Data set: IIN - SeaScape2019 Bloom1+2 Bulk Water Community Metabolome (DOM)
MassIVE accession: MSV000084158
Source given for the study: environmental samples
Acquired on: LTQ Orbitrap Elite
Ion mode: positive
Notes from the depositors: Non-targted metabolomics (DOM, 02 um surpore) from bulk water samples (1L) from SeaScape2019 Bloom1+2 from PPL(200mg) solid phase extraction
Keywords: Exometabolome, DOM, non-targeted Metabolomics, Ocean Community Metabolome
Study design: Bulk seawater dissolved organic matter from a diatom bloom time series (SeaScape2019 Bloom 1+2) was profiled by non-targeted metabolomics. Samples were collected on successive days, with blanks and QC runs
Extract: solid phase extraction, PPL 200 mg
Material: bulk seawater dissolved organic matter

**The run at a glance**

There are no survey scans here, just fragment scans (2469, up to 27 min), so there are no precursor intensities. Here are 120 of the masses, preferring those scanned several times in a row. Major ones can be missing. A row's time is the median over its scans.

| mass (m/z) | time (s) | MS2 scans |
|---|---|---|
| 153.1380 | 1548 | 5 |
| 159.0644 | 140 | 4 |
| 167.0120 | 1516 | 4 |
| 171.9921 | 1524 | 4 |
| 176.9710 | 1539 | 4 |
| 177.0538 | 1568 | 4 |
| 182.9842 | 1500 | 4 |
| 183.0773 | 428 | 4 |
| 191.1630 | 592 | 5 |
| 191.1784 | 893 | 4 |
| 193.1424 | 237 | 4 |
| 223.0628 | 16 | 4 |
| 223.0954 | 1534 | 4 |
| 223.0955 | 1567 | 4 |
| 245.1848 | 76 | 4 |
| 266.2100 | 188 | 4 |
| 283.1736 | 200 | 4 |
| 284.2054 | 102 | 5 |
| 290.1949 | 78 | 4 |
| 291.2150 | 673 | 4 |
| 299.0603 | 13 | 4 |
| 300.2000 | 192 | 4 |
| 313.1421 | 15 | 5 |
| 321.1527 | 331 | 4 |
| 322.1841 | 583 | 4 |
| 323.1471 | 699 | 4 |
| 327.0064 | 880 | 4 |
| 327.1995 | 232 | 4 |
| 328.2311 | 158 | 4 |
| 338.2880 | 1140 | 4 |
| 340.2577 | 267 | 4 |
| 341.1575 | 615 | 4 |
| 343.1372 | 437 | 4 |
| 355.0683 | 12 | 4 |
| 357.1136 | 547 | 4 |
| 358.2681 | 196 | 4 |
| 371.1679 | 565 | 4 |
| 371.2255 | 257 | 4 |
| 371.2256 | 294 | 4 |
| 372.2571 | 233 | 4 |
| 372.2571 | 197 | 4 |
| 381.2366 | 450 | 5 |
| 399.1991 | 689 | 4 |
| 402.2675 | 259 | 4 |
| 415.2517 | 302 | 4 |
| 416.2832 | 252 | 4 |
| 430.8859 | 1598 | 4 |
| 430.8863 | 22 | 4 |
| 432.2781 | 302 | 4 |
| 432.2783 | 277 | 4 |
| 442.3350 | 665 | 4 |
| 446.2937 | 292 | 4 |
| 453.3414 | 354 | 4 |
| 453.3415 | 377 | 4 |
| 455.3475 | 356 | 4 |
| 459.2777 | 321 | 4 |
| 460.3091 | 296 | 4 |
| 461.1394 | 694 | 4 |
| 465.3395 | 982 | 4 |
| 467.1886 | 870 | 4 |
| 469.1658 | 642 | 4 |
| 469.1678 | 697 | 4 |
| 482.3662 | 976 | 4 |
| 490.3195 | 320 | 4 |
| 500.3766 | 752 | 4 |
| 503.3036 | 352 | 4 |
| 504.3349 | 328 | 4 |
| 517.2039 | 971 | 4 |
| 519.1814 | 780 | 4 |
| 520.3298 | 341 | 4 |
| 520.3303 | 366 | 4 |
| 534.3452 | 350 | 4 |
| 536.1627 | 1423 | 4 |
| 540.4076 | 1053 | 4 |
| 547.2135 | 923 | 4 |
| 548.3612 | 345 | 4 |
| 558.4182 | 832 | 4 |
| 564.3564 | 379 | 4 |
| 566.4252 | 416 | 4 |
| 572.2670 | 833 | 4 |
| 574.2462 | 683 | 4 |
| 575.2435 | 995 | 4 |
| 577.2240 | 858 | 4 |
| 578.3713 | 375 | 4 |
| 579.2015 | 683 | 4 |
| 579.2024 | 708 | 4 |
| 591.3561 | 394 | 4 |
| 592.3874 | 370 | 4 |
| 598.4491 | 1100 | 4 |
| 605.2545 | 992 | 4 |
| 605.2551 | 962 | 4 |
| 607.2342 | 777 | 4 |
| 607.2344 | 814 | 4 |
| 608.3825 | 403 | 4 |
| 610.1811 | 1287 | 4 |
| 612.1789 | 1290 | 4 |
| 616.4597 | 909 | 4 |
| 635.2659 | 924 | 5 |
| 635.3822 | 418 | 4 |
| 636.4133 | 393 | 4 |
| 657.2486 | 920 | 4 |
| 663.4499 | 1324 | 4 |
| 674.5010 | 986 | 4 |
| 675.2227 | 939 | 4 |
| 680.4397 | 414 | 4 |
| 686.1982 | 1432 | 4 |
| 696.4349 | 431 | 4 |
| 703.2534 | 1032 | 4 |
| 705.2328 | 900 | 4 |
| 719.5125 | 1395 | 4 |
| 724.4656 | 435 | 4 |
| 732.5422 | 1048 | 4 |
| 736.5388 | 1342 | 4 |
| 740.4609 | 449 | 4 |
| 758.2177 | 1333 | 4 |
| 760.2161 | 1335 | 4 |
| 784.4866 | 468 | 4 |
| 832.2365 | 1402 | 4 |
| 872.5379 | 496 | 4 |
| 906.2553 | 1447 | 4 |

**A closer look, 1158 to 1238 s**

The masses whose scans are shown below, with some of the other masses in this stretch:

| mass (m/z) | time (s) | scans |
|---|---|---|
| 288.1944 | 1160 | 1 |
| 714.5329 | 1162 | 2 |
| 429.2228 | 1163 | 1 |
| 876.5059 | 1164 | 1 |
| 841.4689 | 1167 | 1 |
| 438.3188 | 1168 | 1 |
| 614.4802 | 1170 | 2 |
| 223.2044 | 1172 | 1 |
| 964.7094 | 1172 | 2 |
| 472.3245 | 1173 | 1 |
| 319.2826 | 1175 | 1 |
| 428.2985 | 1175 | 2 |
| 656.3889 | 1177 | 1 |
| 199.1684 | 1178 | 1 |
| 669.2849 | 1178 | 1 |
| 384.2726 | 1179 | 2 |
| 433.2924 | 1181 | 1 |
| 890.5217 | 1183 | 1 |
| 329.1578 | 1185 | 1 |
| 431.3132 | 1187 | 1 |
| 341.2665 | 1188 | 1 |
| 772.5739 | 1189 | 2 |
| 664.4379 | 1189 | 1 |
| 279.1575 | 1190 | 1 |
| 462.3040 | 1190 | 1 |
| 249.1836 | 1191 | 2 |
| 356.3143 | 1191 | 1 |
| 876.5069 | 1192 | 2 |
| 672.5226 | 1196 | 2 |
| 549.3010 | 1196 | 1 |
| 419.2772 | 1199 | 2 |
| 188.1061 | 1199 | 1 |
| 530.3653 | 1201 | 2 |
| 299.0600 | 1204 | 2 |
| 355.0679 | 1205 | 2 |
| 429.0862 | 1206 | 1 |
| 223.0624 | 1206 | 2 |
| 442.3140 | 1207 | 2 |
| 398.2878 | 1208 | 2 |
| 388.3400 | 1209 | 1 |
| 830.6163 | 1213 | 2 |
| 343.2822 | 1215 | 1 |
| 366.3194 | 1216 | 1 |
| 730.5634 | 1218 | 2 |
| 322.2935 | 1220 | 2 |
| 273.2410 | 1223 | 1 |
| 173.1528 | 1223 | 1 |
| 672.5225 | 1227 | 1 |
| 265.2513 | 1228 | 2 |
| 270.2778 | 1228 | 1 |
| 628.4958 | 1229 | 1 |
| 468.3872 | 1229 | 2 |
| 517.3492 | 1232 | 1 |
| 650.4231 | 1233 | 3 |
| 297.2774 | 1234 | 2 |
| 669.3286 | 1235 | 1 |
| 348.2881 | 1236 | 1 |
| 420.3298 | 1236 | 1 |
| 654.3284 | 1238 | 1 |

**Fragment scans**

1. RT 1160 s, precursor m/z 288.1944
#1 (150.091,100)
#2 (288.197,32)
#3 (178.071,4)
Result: Ion formula C18H26NO2+; adduct and structure open. (p = 0.98).
Fragment ions: m/z 288.197 precursor; m/z 150.091 C9H12NO+

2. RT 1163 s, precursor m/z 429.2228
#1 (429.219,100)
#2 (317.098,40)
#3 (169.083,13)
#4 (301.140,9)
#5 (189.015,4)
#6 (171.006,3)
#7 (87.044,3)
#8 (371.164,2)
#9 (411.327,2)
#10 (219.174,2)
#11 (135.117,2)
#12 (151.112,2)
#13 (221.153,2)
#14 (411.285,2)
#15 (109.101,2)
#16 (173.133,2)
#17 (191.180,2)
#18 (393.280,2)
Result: Fragments with one fitting formula: 135.117 C10H15+, 109.101 C8H13+, 87.044 C4H7O2+. Formula: undetermined. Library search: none.

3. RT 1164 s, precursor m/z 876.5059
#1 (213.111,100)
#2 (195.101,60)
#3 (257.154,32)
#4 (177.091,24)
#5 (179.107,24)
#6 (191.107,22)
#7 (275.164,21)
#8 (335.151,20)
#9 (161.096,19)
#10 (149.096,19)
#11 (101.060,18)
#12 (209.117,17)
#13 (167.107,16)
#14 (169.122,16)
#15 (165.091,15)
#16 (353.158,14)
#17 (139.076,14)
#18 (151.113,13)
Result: Ion formula C47H74NO14+; adduct and structure open. (p = 1.00).
Fragment ions: m/z 353.158 C18H25O7+; m/z 335.151 C21H21NO3+•; m/z 275.164 C17H23O3+; m/z 257.154 C17H21O2+; m/z 213.111 C11H17O4+; m/z 209.117 C12H17O3+; m/z 195.101 C11H15O3+; m/z 179.107 C11H15O2+; m/z 169.122 C10H17O2+; m/z 167.107 C10H15O2+; m/z 165.091 C10H13O2+; m/z 161.096 C11H13O+; m/z 149.096 C10H13O+; m/z 139.076 C8H11O2+; m/z 101.060 C5H9O2+

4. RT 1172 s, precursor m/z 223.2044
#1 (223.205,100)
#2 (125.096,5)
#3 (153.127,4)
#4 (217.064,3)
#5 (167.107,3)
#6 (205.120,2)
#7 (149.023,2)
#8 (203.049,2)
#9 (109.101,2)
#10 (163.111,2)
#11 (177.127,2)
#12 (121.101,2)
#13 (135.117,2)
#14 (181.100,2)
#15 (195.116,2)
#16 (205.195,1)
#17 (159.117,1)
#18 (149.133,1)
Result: Likely formula C15H26O ([M+H]+, ion C15H27O+).

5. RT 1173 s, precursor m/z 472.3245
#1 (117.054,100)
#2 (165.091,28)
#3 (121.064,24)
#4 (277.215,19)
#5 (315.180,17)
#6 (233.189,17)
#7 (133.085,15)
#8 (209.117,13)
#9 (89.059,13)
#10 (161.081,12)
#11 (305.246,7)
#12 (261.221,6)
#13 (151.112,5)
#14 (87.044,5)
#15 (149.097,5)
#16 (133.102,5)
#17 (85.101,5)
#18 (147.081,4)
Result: Likely formula C25H42O7 ([M+NH4]+, ion C25H46NO7+). (p = 0.94).
Fragment ions: m/z 315.180 C16H27O6+; m/z 305.246 C20H33O2+; m/z 277.215 C18H29O2+; m/z 261.221 C18H29O+; m/z 233.189 C16H25O+; m/z 209.117 C12H17O3+; m/z 165.091 C10H13O2+; m/z 161.081 C7H13O4+; m/z 147.081 C10H11O+; m/z 121.064 C8H9O+; m/z 117.054 C5H9O3+; m/z 87.044 C4H7O2+; m/z 85.101 C6H13+
Candidates for C25H42O7 [M+NH4]+, with the chance of each: COC(=O)COCCOCCOCCOCCOc1ccc(C(C)(C)CC(C)(C)C)cc1 (in silico) (21%); CCCCCCCCc1ccc(OCCOCCOCCOCCOCC(=O)OC)cc1 (4%); not listed (75%)

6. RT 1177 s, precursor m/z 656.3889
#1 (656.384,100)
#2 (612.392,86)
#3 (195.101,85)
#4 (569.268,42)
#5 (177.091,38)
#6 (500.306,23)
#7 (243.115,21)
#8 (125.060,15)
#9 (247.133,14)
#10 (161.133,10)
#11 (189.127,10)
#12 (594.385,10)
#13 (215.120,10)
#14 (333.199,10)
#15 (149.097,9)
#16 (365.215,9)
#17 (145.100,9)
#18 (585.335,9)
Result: Fragments with one fitting formula: 145.100 C11H13+, 125.060 C7H9O2+. Formula: undetermined. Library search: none.

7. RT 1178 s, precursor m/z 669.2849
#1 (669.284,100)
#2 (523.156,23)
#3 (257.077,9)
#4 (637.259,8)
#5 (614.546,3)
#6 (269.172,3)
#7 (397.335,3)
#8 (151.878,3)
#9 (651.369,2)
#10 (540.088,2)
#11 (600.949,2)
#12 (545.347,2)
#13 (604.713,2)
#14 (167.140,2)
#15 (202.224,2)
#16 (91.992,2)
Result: Tentative composition C34H46NaO12+. (p = 0.71).
Fragment ions: m/z 669.284 precursor; m/z 637.259 C33H42NaO11+ (loss of CH4O); m/z 523.156 C26H28NaO10+; m/z 269.172 C13H26NaO4+; m/z 257.077 C13H14NaO4+; m/z 167.140 C9H20NaO+

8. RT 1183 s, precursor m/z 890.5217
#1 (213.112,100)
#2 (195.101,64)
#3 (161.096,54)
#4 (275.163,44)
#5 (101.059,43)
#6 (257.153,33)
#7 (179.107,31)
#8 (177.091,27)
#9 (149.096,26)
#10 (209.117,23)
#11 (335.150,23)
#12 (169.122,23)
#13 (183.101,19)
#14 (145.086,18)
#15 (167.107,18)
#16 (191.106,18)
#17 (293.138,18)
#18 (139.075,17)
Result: Ion formula C48H76NO14+; adduct and structure open. (p = 0.98).
Fragment ions: m/z 335.150 C21H21NO3+•; m/z 293.138 C16H21O5+; m/z 275.163 C17H23O3+; m/z 257.153 C17H21O2+; m/z 213.112 C11H17O4+; m/z 209.117 C12H17O3+; m/z 195.101 C11H15O3+; m/z 191.106 C12H15O2+; m/z 183.101 C10H15O3+; m/z 179.107 C11H15O2+; m/z 177.091 C11H13O2+; m/z 169.122 C10H17O2+; m/z 167.107 C10H15O2+; m/z 161.096 C11H13O+; m/z 149.096 C10H13O+; m/z 145.086 C7H13O3+; m/z 139.075 C8H11O2+; m/z 101.059 C5H9O2+

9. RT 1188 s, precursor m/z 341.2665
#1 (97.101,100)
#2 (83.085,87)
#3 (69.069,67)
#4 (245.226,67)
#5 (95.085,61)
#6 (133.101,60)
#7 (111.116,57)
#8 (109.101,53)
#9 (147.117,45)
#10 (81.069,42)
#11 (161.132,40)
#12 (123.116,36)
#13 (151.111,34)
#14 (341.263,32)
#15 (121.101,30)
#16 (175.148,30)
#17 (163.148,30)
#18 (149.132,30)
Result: Ion formula C20H37O4+; adduct and structure open. (p = 1.00).
Fragment ions: m/z 245.226 C18H29+; m/z 175.148 C13H19+; m/z 163.148 C12H19+; m/z 161.132 C12H17+; m/z 151.111 C10H15O+; m/z 149.132 C11H17+; m/z 147.117 C11H15+; m/z 133.101 C10H13+; m/z 123.116 C9H15+; m/z 121.101 C9H13+; m/z 111.116 C8H15+; m/z 109.101 C8H13+; m/z 97.101 C7H13+; m/z 95.085 C7H11+; m/z 83.085 C6H11+; m/z 81.069 C6H9+; m/z 69.069 C5H9+

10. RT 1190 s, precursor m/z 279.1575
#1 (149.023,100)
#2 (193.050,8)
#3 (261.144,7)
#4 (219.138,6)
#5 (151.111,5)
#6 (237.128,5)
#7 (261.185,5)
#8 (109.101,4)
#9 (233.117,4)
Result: Likely formula C16H22O4 ([M+H]+, ion C16H23O4+). (p = 1.00).
Fragment ions: m/z 233.117 C14H17O3+ (loss of C2H6O); m/z 219.138 C14H19O2+ (loss of C2H4O2); m/z 193.050 C10H9O4+ (loss of C6H14); m/z 151.111 C10H15O+; m/z 149.023 C8H5O3+; m/z 109.101 C8H13+
Candidates for C16H22O4 [M+H]+, with the chance of each: MEHP, CCCCC(CC)COC(=O)c1ccccc1C(=O)O (16%); Dibutyl phthalate, CCCCOC(=O)c1ccccc1C(=O)OCCCC (13%); Octyl hydrogen phthalate, CCCCCCCCOC(=O)c1ccccc1C(=O)O (11%); Diisobutyl phthalate, CC(C)COC(=O)c1ccccc1C(=O)OCC(C)C (4%); not listed (56%)

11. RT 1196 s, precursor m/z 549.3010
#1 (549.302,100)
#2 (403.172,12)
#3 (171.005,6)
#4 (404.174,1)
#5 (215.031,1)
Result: Likely formula C28H46O9 ([M+Na]+, ion C28H46NaO9+). (p = 0.82). Likely class: Benzene and substituted derivatives.
Fragment ions: m/z 549.302 precursor; m/z 403.172 C20H28NaO7+; m/z 215.031 C10H8NaO4+

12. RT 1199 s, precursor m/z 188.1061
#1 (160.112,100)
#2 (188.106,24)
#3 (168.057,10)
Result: Ion formula C12H14NO+; adduct and structure open. (p = 0.99).
Fragment ions: m/z 188.106 precursor; m/z 160.112 C11H14N+ (loss of CO)

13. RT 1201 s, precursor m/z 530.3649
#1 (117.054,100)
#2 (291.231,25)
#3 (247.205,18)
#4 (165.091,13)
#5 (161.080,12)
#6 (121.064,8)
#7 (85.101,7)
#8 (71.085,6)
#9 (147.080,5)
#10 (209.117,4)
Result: [M+NH4]+ of C28H48O8; a weak lead is CCCCCCCCCc1ccc(OCCOCCOCCOCCOCCOCC(=O)OC)cc1 or something close to it. (p = 0.52).
Fragment ions: m/z 291.231 C19H31O2+; m/z 247.205 C17H27O+; m/z 209.117 C12H17O3+; m/z 165.091 C10H13O2+; m/z 161.080 C7H13O4+; m/z 147.080 C10H11O+; m/z 121.064 C8H9O+; m/z 117.054 C5H9O3+; m/z 85.101 C6H13+; m/z 71.085 C5H11+
Candidates for C28H48O8 [M+NH4]+, with the chance of each: CCCCCCCCCc1ccc(OCCOCCOCCOCCOCCOCC(=O)OC)cc1 (27%); CCCCCCC(C)(C)c1ccc(OCCOCCOCCOCCOCCOCC(=O)OC)cc1 (in silico) (9%); not listed (64%)

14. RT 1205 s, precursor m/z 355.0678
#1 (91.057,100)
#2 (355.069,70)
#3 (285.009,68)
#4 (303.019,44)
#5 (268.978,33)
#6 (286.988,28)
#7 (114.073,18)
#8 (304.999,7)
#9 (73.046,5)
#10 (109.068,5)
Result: Likely siloxane background ion. A better scan would help confirm this. (p = 0.93)

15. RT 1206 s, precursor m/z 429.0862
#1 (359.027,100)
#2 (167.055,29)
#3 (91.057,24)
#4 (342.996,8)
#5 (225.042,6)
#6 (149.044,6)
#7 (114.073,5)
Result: Likely siloxane background ion. (p = 0.95)

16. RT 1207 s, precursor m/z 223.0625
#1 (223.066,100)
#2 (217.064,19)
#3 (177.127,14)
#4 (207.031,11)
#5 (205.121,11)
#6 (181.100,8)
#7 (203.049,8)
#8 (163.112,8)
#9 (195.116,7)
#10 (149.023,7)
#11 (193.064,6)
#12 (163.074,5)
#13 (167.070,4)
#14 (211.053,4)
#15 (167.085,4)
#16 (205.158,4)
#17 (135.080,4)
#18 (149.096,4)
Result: Formula: undetermined. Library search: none.

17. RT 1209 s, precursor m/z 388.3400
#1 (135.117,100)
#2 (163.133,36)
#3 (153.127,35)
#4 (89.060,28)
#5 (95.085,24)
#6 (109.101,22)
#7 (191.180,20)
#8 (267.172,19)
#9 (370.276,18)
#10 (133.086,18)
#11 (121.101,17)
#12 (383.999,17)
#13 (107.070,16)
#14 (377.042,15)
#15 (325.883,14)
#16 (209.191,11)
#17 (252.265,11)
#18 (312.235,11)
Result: Likely formula C22H42O4 ([M+NH4]+, ion C22H46NO4+). (p = 0.76).
Fragment ions: m/z 163.133 C8H19O3+; m/z 153.127 C10H17O+; m/z 135.117 C10H15+; m/z 121.101 C9H13+; m/z 109.101 C8H13+; m/z 107.070 C4H11O3+; m/z 95.085 C7H11+
Candidates for C22H42O4 [M+NH4]+, with the chance of each: 2-hydroxy myristic acid-C8:0, CCCCCCCCCCCC(CC(=O)O)OC(=O)CCCCCCC (18%); 3-decanoyloxydodecanoic acid, CCCCCCCCCC(=O)OC(CCCCCCCCC)CC(=O)O (7%); 3-dodecanoyloxydecanoic acid, CCCCCCCCCCCC(=O)OC(CCCCCCC)CC(=O)O (6%); 8-octanoyloxytetradecanoic acid, CCCCCCCC(=O)OC(CCCCCC)CCCCCCC(=O)O (5%); 9-butanoyloxyoctadecanoic acid, CCCCCCCCCC(CCCCCCCC(=O)O)OC(=O)CCC (4%); not listed (60%)

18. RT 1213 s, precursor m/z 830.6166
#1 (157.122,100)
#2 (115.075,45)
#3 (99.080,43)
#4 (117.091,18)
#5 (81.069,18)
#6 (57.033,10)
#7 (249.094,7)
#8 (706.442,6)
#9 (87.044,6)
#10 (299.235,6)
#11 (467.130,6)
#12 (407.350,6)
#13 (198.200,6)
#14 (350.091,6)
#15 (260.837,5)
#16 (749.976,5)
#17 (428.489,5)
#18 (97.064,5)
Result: Tentative composition C42H88NO14+. (p = 0.63).
Fragment ions: m/z 407.350 C26H47O3+; m/z 350.091 C9H20NO13+; m/z 299.235 C21H31O+; m/z 157.122 C9H17O2+; m/z 117.091 C6H13O2+; m/z 115.075 C6H11O2+; m/z 99.080 C6H11O+; m/z 97.064 C6H9O+; m/z 87.044 C4H7O2+; m/z 81.069 C6H9+; m/z 57.033 C3H5O+
Candidates for C42H84O14 [M+NH4]+, with the chance of each: C=CCOCC(C)OCC(C)OCC(C)OCC(C)OCC(C)OCC(C)OCC(C)OCC(C)OCC(C)OCC(C)OCC(C)OCC(C)OCC(C)O (in silico) (15%); not listed (85%)

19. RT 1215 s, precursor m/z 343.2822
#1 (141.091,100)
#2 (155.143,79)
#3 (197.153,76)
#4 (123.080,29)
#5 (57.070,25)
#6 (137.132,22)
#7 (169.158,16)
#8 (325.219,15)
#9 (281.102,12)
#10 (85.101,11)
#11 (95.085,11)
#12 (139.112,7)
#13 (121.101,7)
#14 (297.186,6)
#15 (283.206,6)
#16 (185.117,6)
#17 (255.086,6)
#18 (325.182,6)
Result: Likely formula C20H38O4 ([M+H]+, ion C20H39O4+). (p = 0.74).
Fragment ions: m/z 197.153 C12H21O2+; m/z 185.117 C10H17O3+; m/z 169.158 C11H21O+; m/z 155.143 C10H19O+; m/z 141.091 C8H13O2+; m/z 139.112 C9H15O+; m/z 137.132 C10H17+; m/z 123.080 C8H11O+; m/z 121.101 C9H13+; m/z 95.085 C7H11+; m/z 85.101 C6H13+; m/z 57.070 C4H9+

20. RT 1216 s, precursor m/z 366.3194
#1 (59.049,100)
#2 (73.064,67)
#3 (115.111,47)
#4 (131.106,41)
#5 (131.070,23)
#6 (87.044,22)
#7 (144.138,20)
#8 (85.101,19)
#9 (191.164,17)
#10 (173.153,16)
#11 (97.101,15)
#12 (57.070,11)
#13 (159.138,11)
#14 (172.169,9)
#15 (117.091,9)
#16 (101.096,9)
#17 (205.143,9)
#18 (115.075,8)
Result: Tentative composition C19H44NO5+. (p = 0.67).
Fragment ions: m/z 191.164 C10H23O3+; m/z 173.153 C10H21O2+; m/z 172.169 C10H22NO+; m/z 159.138 C9H19O2+; m/z 131.106 C7H15O2+; m/z 131.070 C6H11O3+; m/z 117.091 C6H13O2+; m/z 115.111 C7H15O+; m/z 115.075 C6H11O2+; m/z 101.096 C6H13O+; m/z 97.101 C7H13+; m/z 87.044 C4H7O2+; m/z 85.101 C6H13+; m/z 73.064 C4H9O+; m/z 59.049 C3H7O+; m/z 57.070 C4H9+

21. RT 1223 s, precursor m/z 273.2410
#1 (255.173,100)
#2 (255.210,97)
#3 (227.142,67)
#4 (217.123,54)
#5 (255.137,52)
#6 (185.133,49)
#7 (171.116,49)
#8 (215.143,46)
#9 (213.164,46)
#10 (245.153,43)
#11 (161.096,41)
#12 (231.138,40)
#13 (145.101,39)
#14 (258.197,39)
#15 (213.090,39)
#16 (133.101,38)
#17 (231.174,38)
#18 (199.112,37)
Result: Tentative composition C16H33O3+.

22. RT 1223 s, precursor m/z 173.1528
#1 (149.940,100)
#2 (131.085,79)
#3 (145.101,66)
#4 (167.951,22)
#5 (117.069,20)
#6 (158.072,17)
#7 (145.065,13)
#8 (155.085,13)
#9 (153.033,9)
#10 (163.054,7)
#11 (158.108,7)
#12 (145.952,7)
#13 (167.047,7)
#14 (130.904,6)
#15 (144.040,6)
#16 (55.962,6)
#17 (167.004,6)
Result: Tentative composition C10H21O2+.

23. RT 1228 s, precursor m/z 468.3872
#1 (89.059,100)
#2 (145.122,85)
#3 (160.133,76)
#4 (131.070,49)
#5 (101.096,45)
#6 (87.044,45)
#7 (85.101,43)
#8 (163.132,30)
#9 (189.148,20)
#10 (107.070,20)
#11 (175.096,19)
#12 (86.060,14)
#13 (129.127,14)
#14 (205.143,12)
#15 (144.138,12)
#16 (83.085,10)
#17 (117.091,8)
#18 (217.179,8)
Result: Tentative composition C24H54NO7+. (p = 0.51).
Fragment ions: m/z 217.179 C12H25O3+; m/z 205.143 C10H21O4+; m/z 189.148 C10H21O3+; m/z 175.096 C8H15O4+; m/z 163.132 C8H19O3+; m/z 160.133 C8H18NO2+; m/z 145.122 C8H17O2+; m/z 131.070 C6H11O3+; m/z 129.127 C8H17O+; m/z 117.091 C6H13O2+; m/z 107.070 C4H11O3+; m/z 101.096 C6H13O+; m/z 87.044 C4H7O2+; m/z 85.101 C6H13+; m/z 83.085 C6H11+

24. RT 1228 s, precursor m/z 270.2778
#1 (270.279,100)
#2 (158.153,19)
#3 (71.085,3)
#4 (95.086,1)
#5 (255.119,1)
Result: Likely formula C17H35NO ([M+H]+, ion C17H36NO+). A better scan would help confirm this. (p = 0.85).
Fragment ions: m/z 270.279 precursor; m/z 158.153 C9H20NO+; m/z 95.086 C7H11+; m/z 71.085 C5H11+
Candidates for C17H35NO [M+H]+, with the chance of each: N-octylnonanamide, CCCCCCCCNC(=O)CCCCCCCC (13%); N,N-dioctylformamide, CCCCCCCCN(C=O)CCCCCCCC (4%); N-(2-ethylhexyl)nonanamide, CCCCCCCCC(=O)NCC(CC)CCCC (3%); not listed (80%)

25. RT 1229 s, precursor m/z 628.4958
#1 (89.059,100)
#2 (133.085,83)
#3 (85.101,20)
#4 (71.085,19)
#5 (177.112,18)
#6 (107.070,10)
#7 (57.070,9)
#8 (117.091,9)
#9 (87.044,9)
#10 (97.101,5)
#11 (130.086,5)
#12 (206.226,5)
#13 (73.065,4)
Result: Ion formula C32H70NO10+; adduct and structure open. (p = 0.99).
Fragment ions: m/z 177.112 C8H17O4+; m/z 133.085 C6H13O3+; m/z 117.091 C6H13O2+; m/z 107.070 C4H11O3+; m/z 97.101 C7H13+; m/z 89.059 C4H9O2+; m/z 87.044 C4H7O2+; m/z 85.101 C6H13+; m/z 73.065 C4H9O+; m/z 71.085 C5H11+; m/z 57.070 C4H9+

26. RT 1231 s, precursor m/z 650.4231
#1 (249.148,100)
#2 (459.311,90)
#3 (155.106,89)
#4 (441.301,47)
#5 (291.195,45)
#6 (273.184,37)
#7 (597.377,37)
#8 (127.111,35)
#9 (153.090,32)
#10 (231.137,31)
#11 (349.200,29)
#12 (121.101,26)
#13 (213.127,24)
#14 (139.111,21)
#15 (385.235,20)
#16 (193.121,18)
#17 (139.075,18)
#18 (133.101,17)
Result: Likely formula C36H56O9 ([M+NH4]+, ion C36H60NO9+). (p = 0.94).
Fragment ions: m/z 597.377 C36H53O7+ (loss of 2 H2O + NH3); m/z 459.311 C28H43O5+; m/z 385.235 C24H33O4+; m/z 349.200 C20H29O5+; m/z 291.195 C18H27O3+; m/z 273.184 C18H25O2+; m/z 249.148 C15H21O3+; m/z 231.137 C15H19O2+; m/z 213.127 C15H17O+; m/z 193.121 C12H17O2+; m/z 155.106 C9H15O2+; m/z 153.090 C9H13O2+; m/z 139.111 C9H15O+; m/z 139.075 C8H11O2+; m/z 133.101 C10H13+; m/z 127.111 C8H15O+; m/z 121.101 C9H13+

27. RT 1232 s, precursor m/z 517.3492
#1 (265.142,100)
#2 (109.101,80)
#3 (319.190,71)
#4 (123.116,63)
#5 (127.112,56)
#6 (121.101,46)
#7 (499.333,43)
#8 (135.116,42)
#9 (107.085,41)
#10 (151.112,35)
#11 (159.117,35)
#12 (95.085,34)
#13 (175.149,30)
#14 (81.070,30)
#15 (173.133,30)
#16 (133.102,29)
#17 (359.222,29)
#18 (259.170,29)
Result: Ion formula C31H49O6+; adduct and structure open. (p = 1.00).
Fragment ions: m/z 359.222 C22H31O4+; m/z 319.190 C19H27O4+; m/z 265.142 C15H21O4+; m/z 159.117 C12H15+; m/z 151.112 C10H15O+; m/z 135.116 C10H15+; m/z 133.102 C10H13+; m/z 127.112 C8H15O+; m/z 123.116 C9H15+; m/z 121.101 C9H13+; m/z 109.101 C8H13+; m/z 107.085 C8H11+; m/z 95.085 C7H11+; m/z 81.070 C6H9+

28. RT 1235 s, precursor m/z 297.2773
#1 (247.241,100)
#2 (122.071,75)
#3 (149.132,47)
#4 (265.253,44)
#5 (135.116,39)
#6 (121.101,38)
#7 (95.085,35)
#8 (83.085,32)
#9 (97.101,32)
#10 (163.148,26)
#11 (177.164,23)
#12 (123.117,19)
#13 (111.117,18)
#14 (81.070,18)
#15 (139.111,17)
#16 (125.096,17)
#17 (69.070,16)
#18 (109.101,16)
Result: Ion formula C19H37O2+; adduct and structure open. (p = 0.99).
Fragment ions: m/z 265.253 C18H33O+ (loss of CH4O); m/z 247.241 C18H31+; m/z 163.148 C12H19+; m/z 149.132 C11H17+; m/z 139.111 C9H15O+; m/z 135.116 C10H15+; m/z 125.096 C8H13O+; m/z 123.117 C9H15+; m/z 121.101 C9H13+; m/z 111.117 C8H15+; m/z 109.101 C8H13+; m/z 97.101 C7H13+; m/z 95.085 C7H11+; m/z 83.085 C6H11+; m/z 81.070 C6H9+; m/z 69.070 C5H9+

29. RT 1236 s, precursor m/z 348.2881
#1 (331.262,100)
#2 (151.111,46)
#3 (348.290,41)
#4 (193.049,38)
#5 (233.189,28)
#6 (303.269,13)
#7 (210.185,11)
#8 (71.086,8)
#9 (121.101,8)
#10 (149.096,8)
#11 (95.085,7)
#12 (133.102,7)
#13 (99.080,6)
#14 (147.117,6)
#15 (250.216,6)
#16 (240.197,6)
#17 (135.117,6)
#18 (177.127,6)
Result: Ion formula C22H38NO2+; adduct and structure open. (p = 1.00).
Fragment ions: m/z 348.290 precursor; m/z 331.262 C22H35O2+ (loss of NH3); m/z 250.216 C16H28NO+ (loss of C6H10O); m/z 233.189 C16H25O+; m/z 210.185 C13H24NO+; m/z 177.127 C12H17O+; m/z 151.111 C10H15O+; m/z 149.096 C10H13O+; m/z 147.117 C11H15+; m/z 135.117 C10H15+; m/z 133.102 C10H13+; m/z 121.101 C9H13+; m/z 99.080 C6H11O+; m/z 95.085 C7H11+; m/z 71.086 C5H11+

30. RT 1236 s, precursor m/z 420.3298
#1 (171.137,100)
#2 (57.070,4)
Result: Ion formula C22H46NO6+; adduct and structure open. (p = 0.97).
Fragment ions: m/z 171.137 C10H19O2+; m/z 57.070 C4H9+

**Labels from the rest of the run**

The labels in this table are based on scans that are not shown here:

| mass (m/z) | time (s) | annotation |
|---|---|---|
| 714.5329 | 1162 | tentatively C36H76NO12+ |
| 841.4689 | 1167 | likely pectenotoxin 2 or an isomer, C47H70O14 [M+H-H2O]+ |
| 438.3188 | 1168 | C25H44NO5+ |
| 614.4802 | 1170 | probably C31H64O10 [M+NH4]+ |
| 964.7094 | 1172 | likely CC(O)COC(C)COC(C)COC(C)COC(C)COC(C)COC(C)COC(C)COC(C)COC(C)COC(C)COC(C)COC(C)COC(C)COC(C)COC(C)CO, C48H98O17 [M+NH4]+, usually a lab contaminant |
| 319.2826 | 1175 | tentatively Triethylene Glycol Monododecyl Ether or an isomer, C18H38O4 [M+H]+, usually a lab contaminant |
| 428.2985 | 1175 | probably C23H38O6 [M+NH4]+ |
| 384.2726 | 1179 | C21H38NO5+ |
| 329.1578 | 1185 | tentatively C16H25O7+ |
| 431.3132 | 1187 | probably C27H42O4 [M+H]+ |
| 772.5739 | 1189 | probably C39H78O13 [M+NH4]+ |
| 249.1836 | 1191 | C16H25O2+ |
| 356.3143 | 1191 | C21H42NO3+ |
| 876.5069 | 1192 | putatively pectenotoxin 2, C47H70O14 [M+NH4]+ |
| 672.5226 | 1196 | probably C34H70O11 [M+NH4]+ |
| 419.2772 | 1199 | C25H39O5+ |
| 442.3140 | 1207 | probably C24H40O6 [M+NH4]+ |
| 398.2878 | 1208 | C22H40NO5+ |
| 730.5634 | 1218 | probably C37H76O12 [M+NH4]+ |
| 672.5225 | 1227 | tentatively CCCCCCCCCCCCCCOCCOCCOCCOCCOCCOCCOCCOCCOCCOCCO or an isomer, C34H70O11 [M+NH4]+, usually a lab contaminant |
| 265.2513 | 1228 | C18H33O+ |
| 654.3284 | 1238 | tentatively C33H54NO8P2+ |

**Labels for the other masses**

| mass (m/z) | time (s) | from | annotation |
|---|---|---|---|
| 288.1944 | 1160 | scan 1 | C18H26NO2+ |
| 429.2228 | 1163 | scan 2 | unknown |
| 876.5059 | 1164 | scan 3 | C47H74NO14+ |
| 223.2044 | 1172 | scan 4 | probably C15H26O [M+H]+ |
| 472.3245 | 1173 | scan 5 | probably C25H42O7 [M+NH4]+ |
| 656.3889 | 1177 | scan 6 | unknown |
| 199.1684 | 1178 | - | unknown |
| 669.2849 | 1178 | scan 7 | tentatively C34H46NaO12+ |
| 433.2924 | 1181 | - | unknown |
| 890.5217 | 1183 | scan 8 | C48H76NO14+ |
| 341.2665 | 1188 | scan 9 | C20H37O4+ |
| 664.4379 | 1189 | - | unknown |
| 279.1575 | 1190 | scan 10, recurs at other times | probably C16H22O4 [M+H]+ (perhaps background, or a peak's tail) |
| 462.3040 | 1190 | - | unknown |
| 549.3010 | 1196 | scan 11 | probably C28H46O9 [M+Na]+ |
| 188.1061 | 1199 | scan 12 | C12H14NO+ |
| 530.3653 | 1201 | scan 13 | tentatively CCCCCCCCCc1ccc(OCCOCCOCCOCCOCCOCC(=O)OC)cc1 or an isomer, C28H48O8 [M+NH4]+, usually a lab contaminant |
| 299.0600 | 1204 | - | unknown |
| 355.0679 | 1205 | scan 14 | probably a siloxane background ion |
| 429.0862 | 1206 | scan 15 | probably a siloxane background ion |
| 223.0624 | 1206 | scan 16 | unknown |
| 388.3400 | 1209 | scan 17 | probably C22H42O4 [M+NH4]+ |
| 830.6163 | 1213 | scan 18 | tentatively C42H88NO14+ |
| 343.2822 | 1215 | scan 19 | probably C20H38O4 [M+H]+ |
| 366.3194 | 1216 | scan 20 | tentatively C19H44NO5+ |
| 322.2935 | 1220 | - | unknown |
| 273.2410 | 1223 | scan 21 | tentatively C16H33O3+ |
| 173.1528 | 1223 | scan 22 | tentatively C10H21O2+ |
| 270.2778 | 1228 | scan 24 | probably C17H35NO [M+H]+ |
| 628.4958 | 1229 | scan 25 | C32H70NO10+ |
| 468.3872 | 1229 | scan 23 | tentatively C24H54NO7+ |
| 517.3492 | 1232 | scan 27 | C31H49O6+ |
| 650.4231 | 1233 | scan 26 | probably C36H56O9 [M+NH4]+ |
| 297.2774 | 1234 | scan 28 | C19H37O2+ |
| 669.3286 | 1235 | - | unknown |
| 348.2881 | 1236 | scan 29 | C22H38NO2+ |
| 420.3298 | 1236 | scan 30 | C22H46NO6+ |